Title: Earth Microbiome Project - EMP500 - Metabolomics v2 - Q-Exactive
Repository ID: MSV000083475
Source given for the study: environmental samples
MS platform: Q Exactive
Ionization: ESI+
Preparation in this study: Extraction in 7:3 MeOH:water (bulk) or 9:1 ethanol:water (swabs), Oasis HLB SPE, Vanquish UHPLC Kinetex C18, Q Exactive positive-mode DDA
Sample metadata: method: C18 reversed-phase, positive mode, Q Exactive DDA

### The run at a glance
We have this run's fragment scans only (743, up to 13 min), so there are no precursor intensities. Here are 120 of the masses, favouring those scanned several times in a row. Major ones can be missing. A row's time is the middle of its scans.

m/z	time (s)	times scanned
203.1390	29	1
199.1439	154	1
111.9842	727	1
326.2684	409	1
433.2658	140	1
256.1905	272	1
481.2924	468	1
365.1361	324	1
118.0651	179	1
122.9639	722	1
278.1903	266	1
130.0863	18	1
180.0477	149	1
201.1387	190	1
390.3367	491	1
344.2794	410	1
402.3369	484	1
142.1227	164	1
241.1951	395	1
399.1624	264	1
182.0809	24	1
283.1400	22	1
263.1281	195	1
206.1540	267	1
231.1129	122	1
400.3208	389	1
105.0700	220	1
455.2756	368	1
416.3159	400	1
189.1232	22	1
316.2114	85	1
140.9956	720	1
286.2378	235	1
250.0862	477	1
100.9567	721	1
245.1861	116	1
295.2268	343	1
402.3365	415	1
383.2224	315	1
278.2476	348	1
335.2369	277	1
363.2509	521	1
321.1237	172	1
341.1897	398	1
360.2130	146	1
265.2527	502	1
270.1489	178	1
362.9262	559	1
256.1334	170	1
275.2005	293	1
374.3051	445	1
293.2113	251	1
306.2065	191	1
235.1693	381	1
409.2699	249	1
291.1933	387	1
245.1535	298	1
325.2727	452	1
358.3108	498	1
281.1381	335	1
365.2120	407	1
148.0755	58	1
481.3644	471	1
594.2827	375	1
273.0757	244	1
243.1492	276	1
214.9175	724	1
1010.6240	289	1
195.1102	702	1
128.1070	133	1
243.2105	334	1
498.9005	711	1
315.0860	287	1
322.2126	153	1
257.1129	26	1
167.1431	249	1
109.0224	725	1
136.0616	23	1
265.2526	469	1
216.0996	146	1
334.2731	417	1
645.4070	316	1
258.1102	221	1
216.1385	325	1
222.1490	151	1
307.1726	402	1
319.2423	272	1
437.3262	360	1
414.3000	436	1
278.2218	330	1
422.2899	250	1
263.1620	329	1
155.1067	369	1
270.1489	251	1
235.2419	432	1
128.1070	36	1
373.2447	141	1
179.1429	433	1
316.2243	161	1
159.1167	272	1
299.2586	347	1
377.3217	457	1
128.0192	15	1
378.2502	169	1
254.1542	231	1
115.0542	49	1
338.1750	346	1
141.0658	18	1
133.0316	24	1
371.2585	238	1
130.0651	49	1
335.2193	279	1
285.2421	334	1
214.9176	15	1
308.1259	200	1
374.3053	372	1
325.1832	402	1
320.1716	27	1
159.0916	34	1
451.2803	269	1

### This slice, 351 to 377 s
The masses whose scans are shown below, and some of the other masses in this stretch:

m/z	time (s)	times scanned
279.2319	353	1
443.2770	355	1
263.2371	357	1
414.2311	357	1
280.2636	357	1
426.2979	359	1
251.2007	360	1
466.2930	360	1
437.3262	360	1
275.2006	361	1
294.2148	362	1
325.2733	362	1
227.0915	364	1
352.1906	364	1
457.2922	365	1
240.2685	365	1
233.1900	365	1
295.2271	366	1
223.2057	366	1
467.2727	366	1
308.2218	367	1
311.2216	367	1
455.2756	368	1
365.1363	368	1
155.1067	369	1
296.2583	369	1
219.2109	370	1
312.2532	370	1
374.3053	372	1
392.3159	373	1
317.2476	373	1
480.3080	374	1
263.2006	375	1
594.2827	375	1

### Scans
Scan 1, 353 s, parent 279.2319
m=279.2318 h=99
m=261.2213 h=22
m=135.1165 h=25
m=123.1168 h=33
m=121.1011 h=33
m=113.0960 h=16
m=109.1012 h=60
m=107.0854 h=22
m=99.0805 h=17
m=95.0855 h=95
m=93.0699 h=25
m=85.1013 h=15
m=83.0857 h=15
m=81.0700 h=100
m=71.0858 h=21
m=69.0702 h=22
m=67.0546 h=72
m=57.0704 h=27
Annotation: Composition C18H31O2+; not identified further. Class: Fatty Acyls.
Peak assignments:
  m/z 279.2318 precursor
  m/z 261.2213 C18H29O+ loss of H2O
  m/z 135.1165 C10H15+
  m/z 123.1168 C9H15+
  m/z 121.1011 C9H13+
  m/z 113.0960 C7H13O+
  m/z 109.1012 C8H13+
  m/z 107.0854 C8H11+
  m/z 99.0805 C6H11O+
  m/z 95.0855 C7H11+
  m/z 93.0699 C7H9+
  m/z 85.1013 C6H13+
  m/z 83.0857 C6H11+
  m/z 81.0700 C6H9+
  m/z 71.0858 C5H11+
  m/z 69.0702 C5H9+
  m/z 67.0546 C5H7+
  m/z 57.0704 C4H9+

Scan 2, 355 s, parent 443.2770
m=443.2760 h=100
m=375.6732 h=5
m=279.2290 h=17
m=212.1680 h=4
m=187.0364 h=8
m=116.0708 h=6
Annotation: Ion formula probably C25H40NaO5+.
Peak assignments:
  m/z 443.2760 precursor
  m/z 279.2290 C16H32NaO2+
  m/z 187.0364 C9H8NaO3+

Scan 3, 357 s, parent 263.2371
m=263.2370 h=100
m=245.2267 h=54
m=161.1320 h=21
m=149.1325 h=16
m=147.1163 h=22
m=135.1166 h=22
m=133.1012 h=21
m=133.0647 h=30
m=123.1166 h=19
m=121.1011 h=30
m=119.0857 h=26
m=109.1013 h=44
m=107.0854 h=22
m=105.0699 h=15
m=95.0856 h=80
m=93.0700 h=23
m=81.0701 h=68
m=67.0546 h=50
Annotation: Composition C18H31O+; not identified further. Class: Fatty Acyls.
Peak assignments:
  m/z 263.2370 precursor
  m/z 245.2267 C18H29+ loss of H2O
  m/z 161.1320 C12H17+
  m/z 149.1325 C11H17+
  m/z 147.1163 C11H15+
  m/z 135.1166 C10H15+
  m/z 133.1012 C10H13+
  m/z 123.1166 C9H15+
  m/z 121.1011 C9H13+
  m/z 119.0857 C9H11+
  m/z 109.1013 C8H13+
  m/z 107.0854 C8H11+
  m/z 105.0699 C8H9+
  m/z 95.0856 C7H11+
  m/z 93.0700 C7H9+
  m/z 81.0701 C6H9+
  m/z 67.0546 C5H7+

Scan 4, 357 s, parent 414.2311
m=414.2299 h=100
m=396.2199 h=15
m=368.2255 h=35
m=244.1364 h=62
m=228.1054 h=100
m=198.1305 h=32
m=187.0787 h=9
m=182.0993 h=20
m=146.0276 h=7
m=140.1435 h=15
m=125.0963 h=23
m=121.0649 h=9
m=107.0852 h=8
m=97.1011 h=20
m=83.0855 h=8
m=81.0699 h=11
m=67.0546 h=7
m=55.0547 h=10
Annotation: Ion C21H36NO5S+, likely [M+H]+ of C21H35NO5S; structure open.
Peak assignments:
  m/z 414.2299 precursor
  m/z 396.2199 C21H34NO4S+ loss of H2O
  m/z 368.2255 C20H34NO3S+ loss of CH2O2
  m/z 244.1364 C12H22NO2S+
  m/z 228.1054 C11H18NO2S+
  m/z 198.1305 C11H20NS+
  m/z 187.0787 C9H15O2S+
  m/z 182.0993 C10H16NS+
  m/z 146.0276 C5H8NO2S+
  m/z 140.1435 C9H18N+
  m/z 125.0963 C8H13O+
  m/z 121.0649 C8H9O+
  m/z 107.0852 C8H11+
  m/z 97.1011 C7H13+
  m/z 83.0855 C6H11+
  m/z 81.0699 C6H9+
  m/z 67.0546 C5H7+
  m/z 55.0547 C4H7+

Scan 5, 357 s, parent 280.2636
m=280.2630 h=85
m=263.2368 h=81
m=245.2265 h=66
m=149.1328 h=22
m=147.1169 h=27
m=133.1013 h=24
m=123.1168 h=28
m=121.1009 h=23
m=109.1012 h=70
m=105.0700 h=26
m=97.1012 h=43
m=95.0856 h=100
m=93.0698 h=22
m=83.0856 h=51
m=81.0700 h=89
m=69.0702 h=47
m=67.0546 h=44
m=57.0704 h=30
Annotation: A weak lead: FA 18:2 amide, C18H33NO, [M+H]+.
Peak assignments:
  m/z 280.2630 precursor
  m/z 263.2368 C18H31O+ loss of NH3
  m/z 245.2265 C18H29+ loss of H2O + NH3
  m/z 149.1328 C11H17+
  m/z 147.1169 C11H15+
  m/z 133.1013 C10H13+
  m/z 123.1168 C9H15+
  m/z 121.1009 C9H13+
  m/z 109.1012 C8H13+
  m/z 105.0700 C8H9+
  m/z 97.1012 C7H13+
  m/z 95.0856 C7H11+
  m/z 93.0698 C7H9+
  m/z 83.0856 C6H11+
  m/z 81.0700 C6H9+
  m/z 69.0702 C5H9+
  m/z 67.0546 C5H7+
  m/z 57.0704 C4H9+

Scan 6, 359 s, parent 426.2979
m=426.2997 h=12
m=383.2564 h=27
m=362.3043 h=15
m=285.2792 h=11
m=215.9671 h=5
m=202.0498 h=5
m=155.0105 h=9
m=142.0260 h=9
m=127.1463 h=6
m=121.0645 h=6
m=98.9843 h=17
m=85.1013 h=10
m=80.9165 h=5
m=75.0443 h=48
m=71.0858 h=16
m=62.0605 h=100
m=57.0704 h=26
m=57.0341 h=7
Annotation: Probably LPE O-15:0, C20H44NO6P, as [M+H]+.
Peak assignments:
  m/z 426.2997 precursor
  m/z 383.2564 C18H40O6P+ loss of C2H5N
  m/z 285.2792 C18H37O2+
  m/z 155.0105 C3H8O5P+
  m/z 142.0260 C2H9NO4P+
  m/z 121.0645 C8H9O+
  m/z 98.9843 H4O4P+
  m/z 85.1013 C6H13+
  m/z 75.0443 C3H7O2+
  m/z 71.0858 C5H11+
  m/z 62.0605 C2H8NO+
  m/z 57.0704 C4H9+
  m/z 57.0341 C3H5O+

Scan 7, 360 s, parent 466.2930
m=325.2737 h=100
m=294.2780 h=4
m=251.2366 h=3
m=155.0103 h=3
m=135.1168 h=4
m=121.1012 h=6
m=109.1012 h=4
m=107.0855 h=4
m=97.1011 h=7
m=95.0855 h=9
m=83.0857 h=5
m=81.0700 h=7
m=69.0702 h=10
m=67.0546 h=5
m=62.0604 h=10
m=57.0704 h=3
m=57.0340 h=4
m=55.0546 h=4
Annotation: LPE 17:1, C22H44NO7P, [M+H]+; lysophosphatidylethanolamine by its class-specific fragments.
Peak assignments:
  m/z 325.2737 C20H37O3+
  m/z 135.1168 C10H15+
  m/z 121.1012 C9H13+
  m/z 109.1012 C8H13+
  m/z 107.0855 C8H11+
  m/z 97.1011 C7H13+
  m/z 95.0855 C7H11+
  m/z 83.0857 C6H11+
  m/z 81.0700 C6H9+
  m/z 69.0702 C5H9+
  m/z 67.0546 C5H7+
  m/z 62.0604 C2H8NO+
  m/z 57.0340 C3H5O+

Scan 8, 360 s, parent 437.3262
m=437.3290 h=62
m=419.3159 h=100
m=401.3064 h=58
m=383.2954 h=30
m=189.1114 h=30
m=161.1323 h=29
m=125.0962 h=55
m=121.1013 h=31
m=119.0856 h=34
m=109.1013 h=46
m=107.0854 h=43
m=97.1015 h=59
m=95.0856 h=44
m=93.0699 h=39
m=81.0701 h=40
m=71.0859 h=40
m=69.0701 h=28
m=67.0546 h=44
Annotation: Neutral losses: H2O to 419.3159, 3 H2O to 383.2954. Fragments with one fitting formula: 161.1323 C12H17+, 125.0962 C8H13O+, 121.1013 C9H13+, 119.0856 C9H11+, 109.1013 C8H13+, 107.0854 C8H11+, 97.1015 C7H13+, 95.0856 C7H11+, 93.0699 C7H9+, 81.0701 C6H9+, 71.0859 C5H11+, 69.0701 C5H9+, 67.0546 C5H7+. No confident formula. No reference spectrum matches.

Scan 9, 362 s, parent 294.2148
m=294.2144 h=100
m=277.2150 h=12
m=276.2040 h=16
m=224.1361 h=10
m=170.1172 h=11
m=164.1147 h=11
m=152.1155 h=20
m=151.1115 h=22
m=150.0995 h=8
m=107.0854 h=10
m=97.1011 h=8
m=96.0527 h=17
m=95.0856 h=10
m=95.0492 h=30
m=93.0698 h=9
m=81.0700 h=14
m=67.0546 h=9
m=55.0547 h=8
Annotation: Composition C18H29O3+; not identified further. Class: Fatty Acyls. What was isolated is the M+1 isotope of that ion.

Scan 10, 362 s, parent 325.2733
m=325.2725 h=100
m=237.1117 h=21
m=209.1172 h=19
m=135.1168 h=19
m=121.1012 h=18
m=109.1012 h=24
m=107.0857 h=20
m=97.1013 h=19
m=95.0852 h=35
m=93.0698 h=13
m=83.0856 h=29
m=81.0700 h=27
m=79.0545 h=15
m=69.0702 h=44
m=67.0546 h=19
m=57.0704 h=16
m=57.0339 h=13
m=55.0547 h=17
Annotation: Composition C20H37O3+; not identified further.
Peak assignments:
  m/z 325.2725 precursor
  m/z 135.1168 C10H15+
  m/z 121.1012 C9H13+
  m/z 109.1012 C8H13+
  m/z 107.0857 C8H11+
  m/z 97.1013 C7H13+
  m/z 95.0852 C7H11+
  m/z 93.0698 C7H9+
  m/z 83.0856 C6H11+
  m/z 81.0700 C6H9+
  m/z 79.0545 C6H7+
  m/z 69.0702 C5H9+
  m/z 67.0546 C5H7+
  m/z 57.0704 C4H9+
  m/z 57.0339 C3H5O+
  m/z 55.0547 C4H7+

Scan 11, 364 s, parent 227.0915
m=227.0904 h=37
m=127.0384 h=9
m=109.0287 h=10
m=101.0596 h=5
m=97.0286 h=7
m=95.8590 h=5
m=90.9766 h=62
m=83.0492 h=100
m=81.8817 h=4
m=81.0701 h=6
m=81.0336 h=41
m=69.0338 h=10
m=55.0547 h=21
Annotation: Composition C11H15O5+; not identified further.
Peak assignments:
  m/z 227.0904 precursor
  m/z 127.0384 C6H7O3+
  m/z 109.0287 C6H5O2+
  m/z 101.0596 C5H9O2+
  m/z 97.0286 C5H5O2+
  m/z 83.0492 C5H7O+
  m/z 81.0701 C6H9+
  m/z 81.0336 C5H5O+
  m/z 69.0338 C4H5O+
  m/z 55.0547 C4H7+

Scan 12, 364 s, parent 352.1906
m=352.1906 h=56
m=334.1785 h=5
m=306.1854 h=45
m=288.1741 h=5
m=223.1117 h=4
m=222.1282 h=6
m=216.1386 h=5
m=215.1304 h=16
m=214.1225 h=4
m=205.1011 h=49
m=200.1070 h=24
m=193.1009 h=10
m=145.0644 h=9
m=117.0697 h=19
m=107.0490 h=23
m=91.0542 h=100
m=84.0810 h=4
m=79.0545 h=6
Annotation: Composition C22H26NO3+; not identified further.
Peak assignments:
  m/z 352.1906 precursor
  m/z 306.1854 C21H24NO+ loss of CH2O2
  m/z 288.1741 C21H22N+ loss of CH2O2 + H2O
  m/z 222.1282 C16H16N+
  m/z 216.1386 C14H18NO+
  m/z 215.1304 C14H17NO+•
  m/z 205.1011 C16H13+
  m/z 200.1070 C13H14NO+
  m/z 193.1009 C15H13+
  m/z 145.0644 C10H9O+
  m/z 117.0697 C9H9+
  m/z 107.0490 C7H7O+
  m/z 91.0542 C7H7+
  m/z 79.0545 C6H7+

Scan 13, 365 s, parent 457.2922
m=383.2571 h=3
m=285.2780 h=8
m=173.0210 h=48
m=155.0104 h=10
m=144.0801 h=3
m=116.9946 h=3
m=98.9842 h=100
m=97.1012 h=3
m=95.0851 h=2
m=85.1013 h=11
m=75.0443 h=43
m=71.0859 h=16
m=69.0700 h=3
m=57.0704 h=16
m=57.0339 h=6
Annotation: Probably LPG O-15:0, C21H45O8P, as [M+H]+.
Peak assignments:
  m/z 285.2780 C18H37O2+
  m/z 173.0210 C3H10O6P+
  m/z 155.0104 C3H8O5P+
  m/z 98.9842 H4O4P+
  m/z 85.1013 C6H13+
  m/z 75.0443 C3H7O2+
  m/z 71.0859 C5H11+
  m/z 57.0704 C4H9+
  m/z 57.0339 C3H5O+

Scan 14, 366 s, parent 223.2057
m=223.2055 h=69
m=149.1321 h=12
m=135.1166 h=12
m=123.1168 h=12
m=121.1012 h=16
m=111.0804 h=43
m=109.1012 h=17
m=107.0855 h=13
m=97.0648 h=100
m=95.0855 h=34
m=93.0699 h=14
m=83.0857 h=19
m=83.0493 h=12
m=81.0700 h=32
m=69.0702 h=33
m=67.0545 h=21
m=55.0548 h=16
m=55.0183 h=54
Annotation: Composition C15H27O+; not identified further.
Peak assignments:
  m/z 223.2055 precursor
  m/z 149.1321 C11H17+ loss of C4H10O
  m/z 135.1166 C10H15+ loss of C5H12O
  m/z 123.1168 C9H15+
  m/z 121.1012 C9H13+
  m/z 111.0804 C7H11O+
  m/z 109.1012 C8H13+
  m/z 107.0855 C8H11+
  m/z 97.0648 C6H9O+
  m/z 95.0855 C7H11+
  m/z 93.0699 C7H9+
  m/z 83.0857 C6H11+
  m/z 83.0493 C5H7O+
  m/z 81.0700 C6H9+
  m/z 69.0702 C5H9+
  m/z 67.0545 C5H7+
  m/z 55.0548 C4H7+
  m/z 55.0183 C3H3O+

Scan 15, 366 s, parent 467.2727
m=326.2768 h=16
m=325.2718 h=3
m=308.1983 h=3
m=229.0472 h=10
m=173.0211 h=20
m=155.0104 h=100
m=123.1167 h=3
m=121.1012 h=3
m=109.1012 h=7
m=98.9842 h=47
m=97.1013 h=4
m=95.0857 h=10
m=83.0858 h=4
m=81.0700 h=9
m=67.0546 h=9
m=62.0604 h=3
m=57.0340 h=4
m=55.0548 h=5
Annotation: Fragments with one fitting formula: 109.1012 C8H13+, 95.0857 C7H11+, 81.0700 C6H9+, 67.0546 C5H7+. Ranked ion formulas (unconfirmed): C22H40N2NaO7+, score 0.22. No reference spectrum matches.

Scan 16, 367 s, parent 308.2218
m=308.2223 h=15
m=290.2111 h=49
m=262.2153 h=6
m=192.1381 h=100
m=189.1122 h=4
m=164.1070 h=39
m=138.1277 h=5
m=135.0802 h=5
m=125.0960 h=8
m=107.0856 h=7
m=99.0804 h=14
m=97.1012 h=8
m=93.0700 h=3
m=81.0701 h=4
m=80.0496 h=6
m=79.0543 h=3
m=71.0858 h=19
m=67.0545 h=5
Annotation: Ion C18H30NO3+, likely [M+H]+ of C18H29NO3; structure open.
Peak assignments:
  m/z 308.2223 precursor
  m/z 290.2111 C18H28NO2+ loss of H2O
  m/z 192.1381 C12H18NO+
  m/z 164.1070 C10H14NO+
  m/z 138.1277 C9H16N+
  m/z 135.0802 C9H11O+
  m/z 125.0960 C8H13O+
  m/z 107.0856 C8H11+
  m/z 99.0804 C6H11O+
  m/z 97.1012 C7H13+
  m/z 81.0701 C6H9+
  m/z 80.0496 C5H6N+
  m/z 71.0858 C5H11+
  m/z 67.0545 C5H7+

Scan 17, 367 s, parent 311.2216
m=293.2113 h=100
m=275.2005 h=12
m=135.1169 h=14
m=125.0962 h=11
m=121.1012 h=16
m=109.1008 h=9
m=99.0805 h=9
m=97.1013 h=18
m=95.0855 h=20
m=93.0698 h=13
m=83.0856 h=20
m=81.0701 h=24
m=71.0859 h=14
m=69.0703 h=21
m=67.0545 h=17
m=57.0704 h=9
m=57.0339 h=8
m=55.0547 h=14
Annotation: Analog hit: 8-hydroxy-8-(3-octyloxiran-2-yl)octanoic acid | CCCCCCCCC1OC1C(O)CCCCCCC(=O)O | [M+H-H2O]+ | delta +13.9793 | +O -H2. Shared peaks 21, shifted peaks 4. Ion formula C18H31O4+. The link is tentative.
Peak assignments:
  m/z 293.2113 C18H29O3+ loss of H2O
  m/z 275.2005 C18H27O2+ loss of 2 H2O
  m/z 135.1169 C10H15+
  m/z 125.0962 C8H13O+
  m/z 121.1012 C9H13+
  m/z 109.1008 C8H13+
  m/z 99.0805 C6H11O+
  m/z 97.1013 C7H13+
  m/z 95.0855 C7H11+
  m/z 93.0698 C7H9+
  m/z 83.0856 C6H11+
  m/z 81.0701 C6H9+
  m/z 71.0859 C5H11+
  m/z 69.0703 C5H9+
  m/z 67.0545 C5H7+
  m/z 57.0704 C4H9+
  m/z 55.0547 C4H7+

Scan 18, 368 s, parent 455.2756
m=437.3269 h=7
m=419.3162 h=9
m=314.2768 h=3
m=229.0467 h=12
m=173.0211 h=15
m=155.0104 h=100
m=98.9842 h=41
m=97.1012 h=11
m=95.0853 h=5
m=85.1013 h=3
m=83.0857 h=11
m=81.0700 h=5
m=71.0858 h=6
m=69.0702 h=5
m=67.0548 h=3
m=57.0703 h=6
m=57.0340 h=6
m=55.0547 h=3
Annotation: Ion C21H44O8P+, likely [M+H]+ of C21H43O8P; structure open. Class: Glycerophospholipids.
Peak assignments:
  m/z 229.0467 C6H14O7P+
  m/z 173.0211 C3H10O6P+
  m/z 155.0104 C3H8O5P+
  m/z 98.9842 H4O4P+
  m/z 97.1012 C7H13+
  m/z 95.0853 C7H11+
  m/z 83.0857 C6H11+
  m/z 81.0700 C6H9+
  m/z 71.0858 C5H11+
  m/z 69.0702 C5H9+
  m/z 57.0703 C4H9+
  m/z 57.0340 C3H5O+

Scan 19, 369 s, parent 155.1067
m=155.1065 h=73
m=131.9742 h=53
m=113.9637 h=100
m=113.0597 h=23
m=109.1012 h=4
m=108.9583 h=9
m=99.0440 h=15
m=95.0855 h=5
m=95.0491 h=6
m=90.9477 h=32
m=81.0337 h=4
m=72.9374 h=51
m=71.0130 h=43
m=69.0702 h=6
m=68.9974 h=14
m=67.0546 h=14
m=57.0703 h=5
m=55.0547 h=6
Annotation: Ion C9H15O2+, likely [M+H]+ of C9H14O2; structure open. Some main peaks are unassigned, so the spectrum may be mixed.

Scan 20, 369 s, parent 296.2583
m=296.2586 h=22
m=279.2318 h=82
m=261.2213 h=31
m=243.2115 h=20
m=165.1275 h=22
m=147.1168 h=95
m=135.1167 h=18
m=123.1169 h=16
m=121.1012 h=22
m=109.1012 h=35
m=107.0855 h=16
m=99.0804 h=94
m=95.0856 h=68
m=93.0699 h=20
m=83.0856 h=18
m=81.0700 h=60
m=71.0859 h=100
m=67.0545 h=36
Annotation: Composition C18H34NO2+; not identified further.
Peak assignments:
  m/z 296.2586 precursor
  m/z 279.2318 C18H31O2+ loss of NH3
  m/z 261.2213 C18H29O+ loss of H2O + NH3
  m/z 243.2115 C18H27+ loss of 2 H2O + NH3
  m/z 165.1275 C11H17O+
  m/z 147.1168 C11H15+
  m/z 135.1167 C10H15+
  m/z 123.1169 C9H15+
  m/z 121.1012 C9H13+
  m/z 109.1012 C8H13+
  m/z 107.0855 C8H11+
  m/z 99.0804 C6H11O+
  m/z 95.0856 C7H11+
  m/z 93.0699 C7H9+
  m/z 83.0856 C6H11+
  m/z 81.0700 C6H9+
  m/z 71.0859 C5H11+
  m/z 67.0545 C5H7+

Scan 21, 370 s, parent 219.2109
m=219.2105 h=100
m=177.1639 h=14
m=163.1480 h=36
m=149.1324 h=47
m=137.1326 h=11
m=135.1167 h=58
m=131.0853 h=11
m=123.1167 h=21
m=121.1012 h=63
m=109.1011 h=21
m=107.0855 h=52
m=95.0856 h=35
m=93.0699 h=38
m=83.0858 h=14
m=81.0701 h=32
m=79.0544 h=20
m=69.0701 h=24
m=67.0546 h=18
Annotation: Composition C16H27+; not identified further.
Peak assignments:
  m/z 219.2105 precursor
  m/z 177.1639 C13H21+ loss of C3H6
  m/z 163.1480 C12H19+ loss of C4H8
  m/z 149.1324 C11H17+ loss of C5H10
  m/z 137.1326 C10H17+ loss of C6H10
  m/z 135.1167 C10H15+ loss of C6H12
  m/z 123.1167 C9H15+ loss of C7H12
  m/z 121.1012 C9H13+ loss of C7H14
  m/z 109.1011 C8H13+
  m/z 107.0855 C8H11+
  m/z 95.0856 C7H11+
  m/z 93.0699 C7H9+
  m/z 83.0858 C6H11+
  m/z 81.0701 C6H9+
  m/z 79.0544 C6H7+
  m/z 69.0701 C5H9+
  m/z 67.0546 C5H7+

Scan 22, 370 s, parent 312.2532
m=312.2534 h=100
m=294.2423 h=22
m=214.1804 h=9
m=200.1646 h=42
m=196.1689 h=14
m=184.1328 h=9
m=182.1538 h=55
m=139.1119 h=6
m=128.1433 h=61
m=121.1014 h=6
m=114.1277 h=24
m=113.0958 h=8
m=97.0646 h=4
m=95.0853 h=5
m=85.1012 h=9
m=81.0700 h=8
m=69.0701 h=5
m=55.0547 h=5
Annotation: Composition C18H34NO3+; not identified further.
Peak assignments:
  m/z 312.2534 precursor
  m/z 294.2423 C18H32NO2+ loss of H2O
  m/z 214.1804 C12H24NO2+ loss of C6H10O
  m/z 200.1646 C11H22NO2+
  m/z 196.1689 C12H22NO+
  m/z 184.1328 C10H18NO2+
  m/z 182.1538 C11H20NO+
  m/z 139.1119 C9H15O+
  m/z 128.1433 C8H18N+
  m/z 121.1014 C9H13+
  m/z 114.1277 C7H16N+
  m/z 113.0958 C7H13O+
  m/z 97.0646 C6H9O+
  m/z 95.0853 C7H11+
  m/z 85.1012 C6H13+
  m/z 81.0700 C6H9+
  m/z 69.0701 C5H9+
  m/z 55.0547 C4H7+

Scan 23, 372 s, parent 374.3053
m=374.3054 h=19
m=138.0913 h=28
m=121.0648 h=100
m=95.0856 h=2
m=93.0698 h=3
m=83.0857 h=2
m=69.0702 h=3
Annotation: Composition C24H40NO2+; not identified further. Class: Phenols.
Peak assignments:
  m/z 374.3054 precursor
  m/z 138.0913 C8H12NO+
  m/z 121.0648 C8H9O+

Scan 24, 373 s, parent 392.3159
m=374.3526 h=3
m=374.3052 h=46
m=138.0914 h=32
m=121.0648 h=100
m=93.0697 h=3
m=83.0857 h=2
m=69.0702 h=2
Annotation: Ion C24H42NO3+, likely [M+H]+ of C24H41NO3; structure open. Class: Phenols.
Peak assignments:
  m/z 374.3052 C24H40NO2+ loss of H2O
  m/z 138.0914 C8H12NO+
  m/z 121.0648 C8H9O+

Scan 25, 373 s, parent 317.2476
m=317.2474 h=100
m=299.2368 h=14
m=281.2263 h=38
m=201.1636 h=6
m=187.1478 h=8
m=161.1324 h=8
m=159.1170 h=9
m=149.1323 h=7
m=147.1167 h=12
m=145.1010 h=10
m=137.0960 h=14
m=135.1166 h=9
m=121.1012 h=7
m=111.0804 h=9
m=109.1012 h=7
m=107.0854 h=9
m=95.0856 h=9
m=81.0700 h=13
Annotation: Ion C21H33O2+, likely [M+H]+ of C21H32O2; structure open. Class: Steroids and steroid derivatives.
Peak assignments:
  m/z 317.2474 precursor
  m/z 299.2368 C21H31O+ loss of H2O
  m/z 281.2263 C21H29+ loss of 2 H2O
  m/z 201.1636 C15H21+
  m/z 187.1478 C14H19+
  m/z 161.1324 C12H17+
  m/z 159.1170 C12H15+
  m/z 149.1323 C11H17+
  m/z 147.1167 C11H15+
  m/z 145.1010 C11H13+
  m/z 137.0960 C9H13O+
  m/z 135.1166 C10H15+
  m/z 121.1012 C9H13+
  m/z 111.0804 C7H11O+
  m/z 109.1012 C8H13+
  m/z 107.0854 C8H11+
  m/z 95.0856 C7H11+
  m/z 81.0700 C6H9+
Candidates for C21H32O2 [M+H]+, with the chance of each:
  0.37 5beta-pregnan-3,20-dione, CC(=O)C1CCC2C3CCC4CC(=O)CCC4(C)C3CCC12C
  0.11 CC1=C2CC(O)CCC2(C)C2CCC3(C)C(=O)C(C)CC3C2C1
  0.05 CC1=C2CCC3C(CCC4(C)C3CCC4(C)O)C2(C)CCC1=O
  0.04 Aglawone, CC=C1C(=O)CC2C3CCC4CC(O)CCC4(C)C3CCC12C
  0.04 CC(=O)C1(C)CCC2C3CCC4CC(O)CCC45C(CC21C)C35
  0.39 something else

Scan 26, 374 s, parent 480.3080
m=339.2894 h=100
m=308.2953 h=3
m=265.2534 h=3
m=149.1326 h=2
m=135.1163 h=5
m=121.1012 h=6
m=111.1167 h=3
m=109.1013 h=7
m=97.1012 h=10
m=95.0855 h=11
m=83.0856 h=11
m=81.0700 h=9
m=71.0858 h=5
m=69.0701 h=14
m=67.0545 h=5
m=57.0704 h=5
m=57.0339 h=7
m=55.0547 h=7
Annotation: lysophosphatidylethanolamine; LPE 18:1; C23H46NO7P; [M+H]+. The chain is known only by its carbons and double bonds.
Peak assignments:
  m/z 339.2894 C21H39O3+
  m/z 135.1163 C10H15+
  m/z 121.1012 C9H13+
  m/z 109.1013 C8H13+
  m/z 97.1012 C7H13+
  m/z 95.0855 C7H11+
  m/z 83.0856 C6H11+
  m/z 81.0700 C6H9+
  m/z 71.0858 C5H11+
  m/z 69.0701 C5H9+
  m/z 67.0545 C5H7+
  m/z 57.0704 C4H9+
  m/z 57.0339 C3H5O+
  m/z 55.0547 C4H7+

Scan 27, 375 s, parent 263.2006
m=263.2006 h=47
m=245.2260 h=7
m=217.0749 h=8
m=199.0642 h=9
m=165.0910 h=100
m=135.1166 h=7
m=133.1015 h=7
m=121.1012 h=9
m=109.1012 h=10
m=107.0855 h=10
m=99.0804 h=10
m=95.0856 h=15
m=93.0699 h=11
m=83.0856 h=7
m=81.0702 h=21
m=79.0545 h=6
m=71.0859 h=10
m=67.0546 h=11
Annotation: Composition C17H27O2+; not identified further.
Peak assignments:
  m/z 263.2006 precursor
  m/z 165.0910 C10H13O2+ loss of C7H14
  m/z 135.1166 C10H15+
  m/z 133.1015 C10H13+
  m/z 121.1012 C9H13+
  m/z 109.1012 C8H13+
  m/z 107.0855 C8H11+
  m/z 99.0804 C6H11O+
  m/z 95.0856 C7H11+
  m/z 93.0699 C7H9+
  m/z 83.0856 C6H11+
  m/z 81.0702 C6H9+
  m/z 79.0545 C6H7+
  m/z 71.0859 C5H11+
  m/z 67.0546 C5H7+

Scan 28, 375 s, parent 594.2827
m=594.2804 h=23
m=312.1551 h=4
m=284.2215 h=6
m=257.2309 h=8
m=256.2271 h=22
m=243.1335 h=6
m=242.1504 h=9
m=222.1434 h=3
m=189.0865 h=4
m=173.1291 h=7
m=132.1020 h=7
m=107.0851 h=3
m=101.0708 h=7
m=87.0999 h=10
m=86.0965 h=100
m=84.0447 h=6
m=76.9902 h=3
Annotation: Fragments with one fitting formula: 132.1020 C6H14NO2+, 101.0708 C4H9N2O+, 86.0965 C5H12N+, 84.0447 C4H6NO+. No confident formula. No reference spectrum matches.

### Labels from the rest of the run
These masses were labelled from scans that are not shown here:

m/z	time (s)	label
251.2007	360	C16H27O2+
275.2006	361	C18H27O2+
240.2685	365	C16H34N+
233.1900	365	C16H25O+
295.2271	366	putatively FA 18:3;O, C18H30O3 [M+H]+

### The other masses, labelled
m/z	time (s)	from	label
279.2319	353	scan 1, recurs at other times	C18H31O2+ (perhaps background, or a peak's tail)
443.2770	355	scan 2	tentatively C25H40NaO5+
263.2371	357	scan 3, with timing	probably [M+H-NH3]+ of the molecule that gives 280.2636 (tentatively FA 18:2 amide)
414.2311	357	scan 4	probably C21H35NO5S [M+H]+
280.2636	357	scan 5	tentatively FA 18:2 amide, C18H33NO [M+H]+
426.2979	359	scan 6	likely LPE O-15:0, C20H44NO6P [M+H]+
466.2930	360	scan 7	LPE 17:1, C22H44NO7P [M+H]+
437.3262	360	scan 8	no label
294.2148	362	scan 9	perhaps an isotope peak of C18H29O3+
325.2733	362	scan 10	C20H37O3+
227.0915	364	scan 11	C11H15O5+
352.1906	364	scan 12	C22H26NO3+
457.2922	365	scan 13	likely LPG O-15:0, C21H45O8P [M+H]+
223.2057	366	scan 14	C15H27O+
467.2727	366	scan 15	no label
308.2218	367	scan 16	probably C18H29NO3 [M+H]+
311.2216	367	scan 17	C18H31O4+
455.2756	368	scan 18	probably C21H43O8P [M+H]+
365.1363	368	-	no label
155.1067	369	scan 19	probably C9H14O2 [M+H]+ (the spectrum may be mixed)
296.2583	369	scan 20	C18H34NO2+
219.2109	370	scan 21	C16H27+
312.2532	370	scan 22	C18H34NO3+
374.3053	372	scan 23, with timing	probably [M+H-H2O]+ of the molecule that gives 392.3159 (C24H41NO3)
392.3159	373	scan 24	probably C24H41NO3 [M+H]+
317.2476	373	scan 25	probably C21H32O2 [M+H]+
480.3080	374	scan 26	LPE 18:1, C23H46NO7P [M+H]+
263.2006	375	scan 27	C17H27O2+
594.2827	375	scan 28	no label

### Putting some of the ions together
- At 357 s, 2 masses probably come from one molecule, tentatively FA 18:2 amide (C18H33NO): 280.2636 [M+H]+ and 263.2371 [M+H-NH3]+.
- At 373 s, 2 masses probably come from one molecule, C24H41NO3: 392.3159 [M+H]+ and 374.3053 [M+H-H2O]+.